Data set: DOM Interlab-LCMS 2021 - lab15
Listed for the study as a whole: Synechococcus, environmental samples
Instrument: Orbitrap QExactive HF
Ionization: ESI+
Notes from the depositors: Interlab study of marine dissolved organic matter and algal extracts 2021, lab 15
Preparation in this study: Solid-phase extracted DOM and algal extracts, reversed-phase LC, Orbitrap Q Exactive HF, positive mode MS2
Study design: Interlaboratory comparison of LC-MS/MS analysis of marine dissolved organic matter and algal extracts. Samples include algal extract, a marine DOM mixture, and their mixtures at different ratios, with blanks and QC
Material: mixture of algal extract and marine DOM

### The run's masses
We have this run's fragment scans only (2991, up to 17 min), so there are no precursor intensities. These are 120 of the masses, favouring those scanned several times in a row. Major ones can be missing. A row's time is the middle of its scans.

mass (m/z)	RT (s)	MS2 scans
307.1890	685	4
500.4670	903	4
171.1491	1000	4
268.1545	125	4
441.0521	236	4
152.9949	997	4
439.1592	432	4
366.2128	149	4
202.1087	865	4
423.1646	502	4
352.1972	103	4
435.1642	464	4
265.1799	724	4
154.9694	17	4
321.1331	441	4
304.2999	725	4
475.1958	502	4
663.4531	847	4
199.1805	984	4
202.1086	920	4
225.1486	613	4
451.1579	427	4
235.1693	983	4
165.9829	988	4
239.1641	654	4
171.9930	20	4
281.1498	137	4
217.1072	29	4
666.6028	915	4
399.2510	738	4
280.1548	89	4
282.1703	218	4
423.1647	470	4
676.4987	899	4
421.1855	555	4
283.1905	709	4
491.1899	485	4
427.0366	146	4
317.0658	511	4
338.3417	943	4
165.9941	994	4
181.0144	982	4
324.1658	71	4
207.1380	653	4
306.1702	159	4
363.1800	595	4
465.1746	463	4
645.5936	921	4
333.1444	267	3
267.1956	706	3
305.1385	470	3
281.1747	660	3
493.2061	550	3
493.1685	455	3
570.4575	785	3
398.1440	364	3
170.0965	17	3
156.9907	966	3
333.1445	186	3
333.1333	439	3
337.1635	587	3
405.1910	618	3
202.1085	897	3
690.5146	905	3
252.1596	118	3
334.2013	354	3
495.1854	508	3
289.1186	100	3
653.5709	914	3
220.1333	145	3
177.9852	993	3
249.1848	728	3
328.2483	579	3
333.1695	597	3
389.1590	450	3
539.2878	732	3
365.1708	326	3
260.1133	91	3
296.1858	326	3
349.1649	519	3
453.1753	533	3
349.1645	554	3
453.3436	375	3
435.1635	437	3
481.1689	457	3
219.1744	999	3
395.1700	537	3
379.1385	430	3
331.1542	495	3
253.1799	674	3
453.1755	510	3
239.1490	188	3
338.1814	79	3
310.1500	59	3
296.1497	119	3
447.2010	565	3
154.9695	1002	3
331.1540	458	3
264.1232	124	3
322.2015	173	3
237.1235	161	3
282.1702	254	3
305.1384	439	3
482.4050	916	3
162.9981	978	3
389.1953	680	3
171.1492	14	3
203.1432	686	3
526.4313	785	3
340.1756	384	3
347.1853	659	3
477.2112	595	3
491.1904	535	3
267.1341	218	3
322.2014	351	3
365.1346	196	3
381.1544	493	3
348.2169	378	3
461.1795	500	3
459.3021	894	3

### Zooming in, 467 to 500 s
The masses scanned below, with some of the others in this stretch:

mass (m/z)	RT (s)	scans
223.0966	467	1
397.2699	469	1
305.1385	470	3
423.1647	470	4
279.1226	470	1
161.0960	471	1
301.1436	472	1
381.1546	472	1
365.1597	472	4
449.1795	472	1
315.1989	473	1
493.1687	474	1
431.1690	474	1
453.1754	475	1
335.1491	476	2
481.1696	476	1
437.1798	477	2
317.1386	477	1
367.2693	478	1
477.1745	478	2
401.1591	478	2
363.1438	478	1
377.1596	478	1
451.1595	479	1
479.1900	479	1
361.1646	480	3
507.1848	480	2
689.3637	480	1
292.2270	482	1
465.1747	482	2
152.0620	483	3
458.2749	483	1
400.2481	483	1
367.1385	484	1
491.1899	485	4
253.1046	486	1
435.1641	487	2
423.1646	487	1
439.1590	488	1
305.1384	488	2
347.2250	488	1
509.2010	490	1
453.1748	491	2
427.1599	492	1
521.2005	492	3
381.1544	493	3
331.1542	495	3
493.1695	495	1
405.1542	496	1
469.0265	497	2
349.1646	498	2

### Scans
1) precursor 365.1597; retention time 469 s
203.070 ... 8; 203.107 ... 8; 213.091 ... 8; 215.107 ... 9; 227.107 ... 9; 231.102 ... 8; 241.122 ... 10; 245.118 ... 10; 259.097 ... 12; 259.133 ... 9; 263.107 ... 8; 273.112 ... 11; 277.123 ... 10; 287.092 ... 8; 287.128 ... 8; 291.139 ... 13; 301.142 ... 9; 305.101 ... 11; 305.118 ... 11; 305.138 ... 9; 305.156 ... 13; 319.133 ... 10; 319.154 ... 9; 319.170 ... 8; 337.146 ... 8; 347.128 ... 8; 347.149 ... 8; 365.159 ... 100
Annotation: C19H25O7+; most likely C19H24O7 as [M+H]+. No structure assigned. Confidence 0.73.
Fragment ions: 203.070 C12H11O3+; 203.107 C13H15O2+; 213.091 C14H13O2+; 215.107 C14H15O2+; 227.107 C15H15O2+; 231.102 C14H15O3+; 241.122 C16H17O2+; 245.118 C15H17O3+; 259.097 C15H15O4+; 259.133 C16H19O3+; 263.107 C18H15O2+; 273.112 C16H17O4+; 287.092 C16H15O5+; 287.128 C17H19O4+; 305.138 C17H21O5+; 347.149 C19H23O6+; 365.159 precursor

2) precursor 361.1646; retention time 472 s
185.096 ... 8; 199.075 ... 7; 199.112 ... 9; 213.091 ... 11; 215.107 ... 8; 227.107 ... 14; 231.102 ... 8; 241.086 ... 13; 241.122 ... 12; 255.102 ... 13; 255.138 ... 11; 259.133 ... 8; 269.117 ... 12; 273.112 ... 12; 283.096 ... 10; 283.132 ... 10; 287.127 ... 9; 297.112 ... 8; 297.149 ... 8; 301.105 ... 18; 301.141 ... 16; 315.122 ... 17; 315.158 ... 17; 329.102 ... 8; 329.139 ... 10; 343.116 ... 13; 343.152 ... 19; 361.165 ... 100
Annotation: The ion is C20H25O6+. This scan alone may not settle the call.

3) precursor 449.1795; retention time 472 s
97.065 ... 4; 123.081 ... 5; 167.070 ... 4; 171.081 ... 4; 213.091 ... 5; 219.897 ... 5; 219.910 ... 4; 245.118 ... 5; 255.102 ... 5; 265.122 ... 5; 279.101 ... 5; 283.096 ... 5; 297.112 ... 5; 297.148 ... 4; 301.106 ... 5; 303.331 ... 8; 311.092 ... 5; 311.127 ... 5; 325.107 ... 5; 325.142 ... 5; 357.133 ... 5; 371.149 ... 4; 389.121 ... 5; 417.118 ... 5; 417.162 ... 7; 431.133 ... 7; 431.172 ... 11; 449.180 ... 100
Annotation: Tentative composition C23H29O9+. This scan alone may not settle the call.

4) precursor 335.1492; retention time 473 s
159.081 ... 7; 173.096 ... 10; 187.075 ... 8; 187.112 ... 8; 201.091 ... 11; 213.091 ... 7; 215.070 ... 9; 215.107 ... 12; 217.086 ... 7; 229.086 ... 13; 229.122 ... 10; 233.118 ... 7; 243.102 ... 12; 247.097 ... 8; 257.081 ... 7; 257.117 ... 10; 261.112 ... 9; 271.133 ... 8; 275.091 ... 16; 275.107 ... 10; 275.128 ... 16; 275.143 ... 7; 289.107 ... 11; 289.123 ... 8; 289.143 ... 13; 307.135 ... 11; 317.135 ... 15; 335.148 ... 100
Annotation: The ion is C18H23O6+. Confidence 0.95.
Fragment ions: 159.081 C11H11O+; 173.096 C12H13O+; 187.075 C12H11O2+; 187.112 C13H15O+; 201.091 C13H13O2+; 213.091 C14H13O2+; 215.070 C13H11O3+; 215.107 C14H15O2+; 217.086 C13H13O3+; 229.086 C14H13O3+; 229.122 C15H17O2+; 233.118 C14H17O3+; 243.102 C15H15O3+; 247.097 C14H15O4+; 257.081 C15H13O4+; 261.112 C15H17O4+; 271.133 C17H19O3+; 275.091 C15H15O5+; 275.128 C16H19O4+; 289.107 C16H17O5+; 289.143 C17H21O4+; 335.148 precursor

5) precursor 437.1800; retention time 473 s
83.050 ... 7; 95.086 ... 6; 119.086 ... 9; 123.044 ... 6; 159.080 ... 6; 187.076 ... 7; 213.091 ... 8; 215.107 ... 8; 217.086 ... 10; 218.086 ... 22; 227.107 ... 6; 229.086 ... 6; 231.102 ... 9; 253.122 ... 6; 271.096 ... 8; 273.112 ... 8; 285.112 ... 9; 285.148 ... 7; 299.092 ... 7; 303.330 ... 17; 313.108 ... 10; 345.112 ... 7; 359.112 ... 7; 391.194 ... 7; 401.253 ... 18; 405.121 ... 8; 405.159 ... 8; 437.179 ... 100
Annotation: Small ions: 123.044 C7H7O2+, 119.086 C9H11+, 95.086 C7H11+, 83.050 C5H7O+.

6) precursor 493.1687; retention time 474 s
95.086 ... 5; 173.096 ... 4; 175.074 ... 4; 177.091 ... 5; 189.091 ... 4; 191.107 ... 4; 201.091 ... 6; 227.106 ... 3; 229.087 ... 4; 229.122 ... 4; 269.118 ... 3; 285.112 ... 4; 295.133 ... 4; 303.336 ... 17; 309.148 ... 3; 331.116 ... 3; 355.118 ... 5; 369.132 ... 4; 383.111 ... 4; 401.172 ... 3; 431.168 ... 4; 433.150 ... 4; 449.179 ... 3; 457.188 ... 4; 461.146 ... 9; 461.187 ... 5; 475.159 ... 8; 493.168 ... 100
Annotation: Mass differences fit H2O to 475.159, CO2 to 449.179, C2H4O2 to 433.150, C6H10O5 to 331.116. Small ions: 95.086 C7H11+.

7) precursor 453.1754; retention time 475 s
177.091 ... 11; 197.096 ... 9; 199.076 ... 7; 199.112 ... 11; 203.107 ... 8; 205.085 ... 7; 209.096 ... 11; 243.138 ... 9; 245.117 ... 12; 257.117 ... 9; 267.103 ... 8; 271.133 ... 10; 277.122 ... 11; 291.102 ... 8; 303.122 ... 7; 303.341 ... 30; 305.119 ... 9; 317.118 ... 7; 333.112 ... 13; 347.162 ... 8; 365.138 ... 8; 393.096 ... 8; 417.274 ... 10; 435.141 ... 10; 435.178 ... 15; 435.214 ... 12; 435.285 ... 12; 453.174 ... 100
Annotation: No confident match or formula.

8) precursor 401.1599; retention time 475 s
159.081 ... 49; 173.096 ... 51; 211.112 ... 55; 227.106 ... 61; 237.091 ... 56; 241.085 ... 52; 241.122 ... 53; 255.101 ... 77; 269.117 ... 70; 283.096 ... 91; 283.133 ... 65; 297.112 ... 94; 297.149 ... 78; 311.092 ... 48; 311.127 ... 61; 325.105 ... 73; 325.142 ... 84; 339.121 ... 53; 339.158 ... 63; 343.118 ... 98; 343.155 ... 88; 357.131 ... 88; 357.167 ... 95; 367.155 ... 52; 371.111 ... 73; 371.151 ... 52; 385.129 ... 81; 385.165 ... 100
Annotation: Tentative composition C22H25O7+. This scan alone may not settle the call. Confidence 0.85.
Fragment ions: 159.081 C11H11O+; 173.096 C12H13O+; 211.112 C15H15O+; 227.106 C15H15O2+; 237.091 C16H13O2+; 241.122 C16H17O2+; 297.149 C19H21O3+; 311.092 C18H15O5+; 343.118 C19H19O6+; 343.155 C20H23O5+; 371.151 C21H23O6+; 385.129 C21H21O7+

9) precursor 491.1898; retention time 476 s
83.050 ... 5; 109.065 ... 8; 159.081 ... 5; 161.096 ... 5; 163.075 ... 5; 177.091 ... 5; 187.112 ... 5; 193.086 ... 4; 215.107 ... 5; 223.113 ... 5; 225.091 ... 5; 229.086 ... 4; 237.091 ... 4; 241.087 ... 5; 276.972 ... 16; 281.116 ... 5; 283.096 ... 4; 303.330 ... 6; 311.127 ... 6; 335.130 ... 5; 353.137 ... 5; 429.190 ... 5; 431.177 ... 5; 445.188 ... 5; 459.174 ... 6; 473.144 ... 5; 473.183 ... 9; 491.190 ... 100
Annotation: Tentative composition C25H31O10+. This scan alone may not settle the call. Confidence 0.73.
Fragment ions: 83.050 C5H7O+; 109.065 C7H9O+; 159.081 C11H11O+; 161.096 C11H13O+; 163.075 C10H11O2+; 177.091 C11H13O2+; 187.112 C13H15O+; 193.086 C11H13O3+; 215.107 C14H15O2+; 223.113 C16H15O+; 229.086 C14H13O3+; 237.091 C16H13O2+; 241.087 C15H13O3+; 445.188 C24H29O8+; 473.183 C25H29O9+; 491.190 precursor

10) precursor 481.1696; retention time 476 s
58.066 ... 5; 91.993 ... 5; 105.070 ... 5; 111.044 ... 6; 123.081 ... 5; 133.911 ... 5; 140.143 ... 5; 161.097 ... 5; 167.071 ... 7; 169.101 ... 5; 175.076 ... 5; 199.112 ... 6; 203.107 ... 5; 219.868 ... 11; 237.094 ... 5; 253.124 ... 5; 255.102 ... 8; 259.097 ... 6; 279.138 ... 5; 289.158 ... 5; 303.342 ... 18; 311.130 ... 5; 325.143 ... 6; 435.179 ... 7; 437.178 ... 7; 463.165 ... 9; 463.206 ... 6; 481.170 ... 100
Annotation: Small ions: 169.101 C13H13+, 167.071 C9H11O3+, 140.143 C9H18N+, 123.081 C8H11O+, 111.044 C6H7O2+, 105.070 C8H9+.

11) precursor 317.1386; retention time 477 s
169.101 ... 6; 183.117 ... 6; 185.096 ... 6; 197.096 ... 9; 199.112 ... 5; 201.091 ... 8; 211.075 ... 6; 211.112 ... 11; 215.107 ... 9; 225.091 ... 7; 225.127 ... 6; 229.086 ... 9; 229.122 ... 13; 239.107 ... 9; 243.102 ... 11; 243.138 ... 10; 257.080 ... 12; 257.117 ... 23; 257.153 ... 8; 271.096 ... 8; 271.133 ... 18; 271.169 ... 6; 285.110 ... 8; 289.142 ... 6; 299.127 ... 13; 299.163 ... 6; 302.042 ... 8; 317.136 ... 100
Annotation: Mass differences fit C2H2O3 to 243.138, C5H8O4 to 185.096. Small ions: 169.101 C13H13+.

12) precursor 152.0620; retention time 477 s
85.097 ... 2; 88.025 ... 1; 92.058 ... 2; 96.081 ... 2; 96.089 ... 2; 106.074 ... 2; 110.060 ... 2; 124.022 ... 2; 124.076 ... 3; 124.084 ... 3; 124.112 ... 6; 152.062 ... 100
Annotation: No confident match or formula.

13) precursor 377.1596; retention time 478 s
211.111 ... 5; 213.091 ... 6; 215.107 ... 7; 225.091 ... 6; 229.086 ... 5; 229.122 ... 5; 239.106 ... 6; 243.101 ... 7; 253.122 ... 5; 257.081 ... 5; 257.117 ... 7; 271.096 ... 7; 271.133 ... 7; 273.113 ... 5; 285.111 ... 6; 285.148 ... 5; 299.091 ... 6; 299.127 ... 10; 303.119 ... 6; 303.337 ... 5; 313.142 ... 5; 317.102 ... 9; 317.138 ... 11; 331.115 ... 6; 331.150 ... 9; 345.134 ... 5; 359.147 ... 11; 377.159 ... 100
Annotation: C20H25O7+; most likely C20H24O7 as [M+H]+. No structure assigned.

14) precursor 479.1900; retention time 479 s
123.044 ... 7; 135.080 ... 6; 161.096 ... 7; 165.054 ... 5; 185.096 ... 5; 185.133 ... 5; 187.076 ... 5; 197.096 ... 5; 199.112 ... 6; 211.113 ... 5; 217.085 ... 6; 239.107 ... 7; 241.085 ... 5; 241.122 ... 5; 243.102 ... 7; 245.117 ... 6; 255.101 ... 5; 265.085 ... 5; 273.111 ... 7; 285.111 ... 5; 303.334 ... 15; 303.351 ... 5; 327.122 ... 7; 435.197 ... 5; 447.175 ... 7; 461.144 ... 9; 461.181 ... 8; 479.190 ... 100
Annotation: Tentative composition C24H31O10+. This scan alone may not settle the call.

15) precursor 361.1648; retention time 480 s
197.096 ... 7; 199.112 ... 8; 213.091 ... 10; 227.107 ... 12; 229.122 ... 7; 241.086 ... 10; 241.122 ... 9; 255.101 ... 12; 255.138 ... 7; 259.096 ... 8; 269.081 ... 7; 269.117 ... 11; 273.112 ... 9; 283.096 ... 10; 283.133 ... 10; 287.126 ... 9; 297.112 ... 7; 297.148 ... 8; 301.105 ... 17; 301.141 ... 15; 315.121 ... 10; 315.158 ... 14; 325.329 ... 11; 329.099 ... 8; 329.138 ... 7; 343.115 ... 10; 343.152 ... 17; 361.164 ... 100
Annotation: C20H25O6+; most likely C20H24O6 as [M+H]+. No structure assigned.

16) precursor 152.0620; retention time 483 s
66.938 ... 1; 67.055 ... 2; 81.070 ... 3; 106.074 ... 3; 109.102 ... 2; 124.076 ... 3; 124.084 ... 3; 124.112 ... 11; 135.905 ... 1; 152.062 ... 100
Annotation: Unknown.

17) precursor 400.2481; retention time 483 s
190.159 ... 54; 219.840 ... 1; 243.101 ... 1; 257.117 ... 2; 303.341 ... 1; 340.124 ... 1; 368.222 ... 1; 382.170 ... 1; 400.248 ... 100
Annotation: Ranked ion formulas (unconfirmed): C24H34NO4+, score 0.94. The first would be C24H33NO4 as [M+H]+.

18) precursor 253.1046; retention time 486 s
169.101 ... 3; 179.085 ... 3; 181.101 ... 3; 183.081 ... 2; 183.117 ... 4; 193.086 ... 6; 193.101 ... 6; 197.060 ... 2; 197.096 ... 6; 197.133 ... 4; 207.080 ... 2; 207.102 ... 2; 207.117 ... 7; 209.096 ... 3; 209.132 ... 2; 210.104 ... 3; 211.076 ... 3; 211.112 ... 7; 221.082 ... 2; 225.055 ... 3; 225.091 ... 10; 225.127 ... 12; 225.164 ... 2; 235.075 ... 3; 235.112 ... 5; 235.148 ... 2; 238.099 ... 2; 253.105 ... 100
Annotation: Likely calcium adduct ion: CaC11H21N2S+. Confidence 0.59.

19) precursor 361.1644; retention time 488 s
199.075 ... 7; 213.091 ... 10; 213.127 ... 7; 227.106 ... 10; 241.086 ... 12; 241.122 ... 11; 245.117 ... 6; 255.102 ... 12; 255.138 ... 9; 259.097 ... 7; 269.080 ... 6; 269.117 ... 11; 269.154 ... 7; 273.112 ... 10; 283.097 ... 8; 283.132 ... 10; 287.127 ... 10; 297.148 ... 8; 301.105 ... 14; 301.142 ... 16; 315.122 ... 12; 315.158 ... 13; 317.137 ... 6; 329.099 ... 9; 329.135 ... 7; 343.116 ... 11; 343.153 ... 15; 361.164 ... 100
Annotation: The ion is C20H25O6+. This scan alone may not settle the call.

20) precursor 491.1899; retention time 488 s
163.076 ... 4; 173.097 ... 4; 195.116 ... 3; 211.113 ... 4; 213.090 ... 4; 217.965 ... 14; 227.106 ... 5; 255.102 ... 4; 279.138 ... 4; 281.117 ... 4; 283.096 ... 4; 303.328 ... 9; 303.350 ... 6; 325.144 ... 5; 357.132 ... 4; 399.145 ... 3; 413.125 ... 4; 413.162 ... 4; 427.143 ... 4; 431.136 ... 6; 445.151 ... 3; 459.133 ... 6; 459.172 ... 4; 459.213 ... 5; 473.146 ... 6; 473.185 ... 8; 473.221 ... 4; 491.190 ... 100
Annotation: Tentative composition C25H31O10+. This scan alone may not settle the call.

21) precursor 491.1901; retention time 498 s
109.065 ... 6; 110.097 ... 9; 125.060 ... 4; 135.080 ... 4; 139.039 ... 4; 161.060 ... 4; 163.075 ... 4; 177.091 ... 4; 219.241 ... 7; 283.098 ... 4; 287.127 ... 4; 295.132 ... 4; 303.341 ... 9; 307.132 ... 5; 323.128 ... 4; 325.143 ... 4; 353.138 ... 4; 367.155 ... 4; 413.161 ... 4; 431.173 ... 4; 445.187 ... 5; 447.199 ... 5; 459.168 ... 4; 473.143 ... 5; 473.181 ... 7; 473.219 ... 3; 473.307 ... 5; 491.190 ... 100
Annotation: Tentative composition C23H32NaO10+. This scan alone may not settle the call. Confidence 0.67.
Fragment ions: 109.065 C7H9O+; 125.060 C7H9O2+; 135.080 C9H11O+; 139.039 C7H7O3+; 161.060 C10H9O2+; 163.075 C10H11O2+; 177.091 C11H13O2+; 287.127 C15H20NaO4+; 295.132 C17H20NaO3+; 307.132 C18H20NaO3+; 323.128 C20H19O4+; 325.143 C18H22NaO4+; 367.155 C22H23O5+; 413.161 C23H25O7+; 431.173 C23H27O8+; 447.199 C22H32NaO8+; 473.181 C23H30NaO9+; 491.190 precursor

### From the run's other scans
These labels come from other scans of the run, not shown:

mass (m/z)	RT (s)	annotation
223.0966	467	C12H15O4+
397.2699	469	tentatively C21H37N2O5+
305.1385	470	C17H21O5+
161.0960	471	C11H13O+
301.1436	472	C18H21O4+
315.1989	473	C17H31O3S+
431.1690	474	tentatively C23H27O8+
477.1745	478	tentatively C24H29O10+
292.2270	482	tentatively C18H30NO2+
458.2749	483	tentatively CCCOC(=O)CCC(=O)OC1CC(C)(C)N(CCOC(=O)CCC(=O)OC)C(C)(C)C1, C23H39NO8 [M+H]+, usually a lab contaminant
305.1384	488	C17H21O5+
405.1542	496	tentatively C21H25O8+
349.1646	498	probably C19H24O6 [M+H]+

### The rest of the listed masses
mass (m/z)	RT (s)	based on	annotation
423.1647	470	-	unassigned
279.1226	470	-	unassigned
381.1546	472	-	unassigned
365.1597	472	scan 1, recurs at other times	probably C19H24O7 [M+H]+ (perhaps background, or a peak's tail)
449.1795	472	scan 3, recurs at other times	tentatively C23H29O9+ (perhaps background, or a peak's tail)
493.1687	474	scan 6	unassigned
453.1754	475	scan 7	unassigned
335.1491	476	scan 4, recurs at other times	C18H23O6+ (perhaps background, or a peak's tail)
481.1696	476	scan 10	unassigned
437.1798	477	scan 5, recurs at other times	unassigned (perhaps background, or a peak's tail)
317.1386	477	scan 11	unassigned
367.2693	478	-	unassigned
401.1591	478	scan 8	tentatively C22H25O7+
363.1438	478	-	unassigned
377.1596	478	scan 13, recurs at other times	probably C20H24O7 [M+H]+ (perhaps background, or a peak's tail)
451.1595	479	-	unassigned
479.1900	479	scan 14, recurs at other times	tentatively C24H31O10+ (perhaps background, or a peak's tail)
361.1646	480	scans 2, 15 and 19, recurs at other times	probably C20H24O6 [M+H]+ (perhaps background, or a peak's tail)
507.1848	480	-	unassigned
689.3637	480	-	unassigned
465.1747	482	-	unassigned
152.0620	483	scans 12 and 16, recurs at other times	unassigned (perhaps background, or a peak's tail)
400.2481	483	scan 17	unassigned
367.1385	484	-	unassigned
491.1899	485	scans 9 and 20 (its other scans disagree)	tentatively C25H31O10+
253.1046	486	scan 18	probably a calcium adduct ion
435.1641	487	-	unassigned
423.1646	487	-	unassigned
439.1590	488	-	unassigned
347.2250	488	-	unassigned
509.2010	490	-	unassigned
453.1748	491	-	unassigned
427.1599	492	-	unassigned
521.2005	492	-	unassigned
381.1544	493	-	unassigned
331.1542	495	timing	probably [M+H-H2O]+ of the molecule that gives 349.1646 (C19H24O6)
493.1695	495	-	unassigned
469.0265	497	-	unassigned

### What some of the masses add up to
- At 498 s, 2 masses probably come from one molecule, C19H24O6: 349.1646 [M+H]+ and 331.1542 [M+H-H2O]+.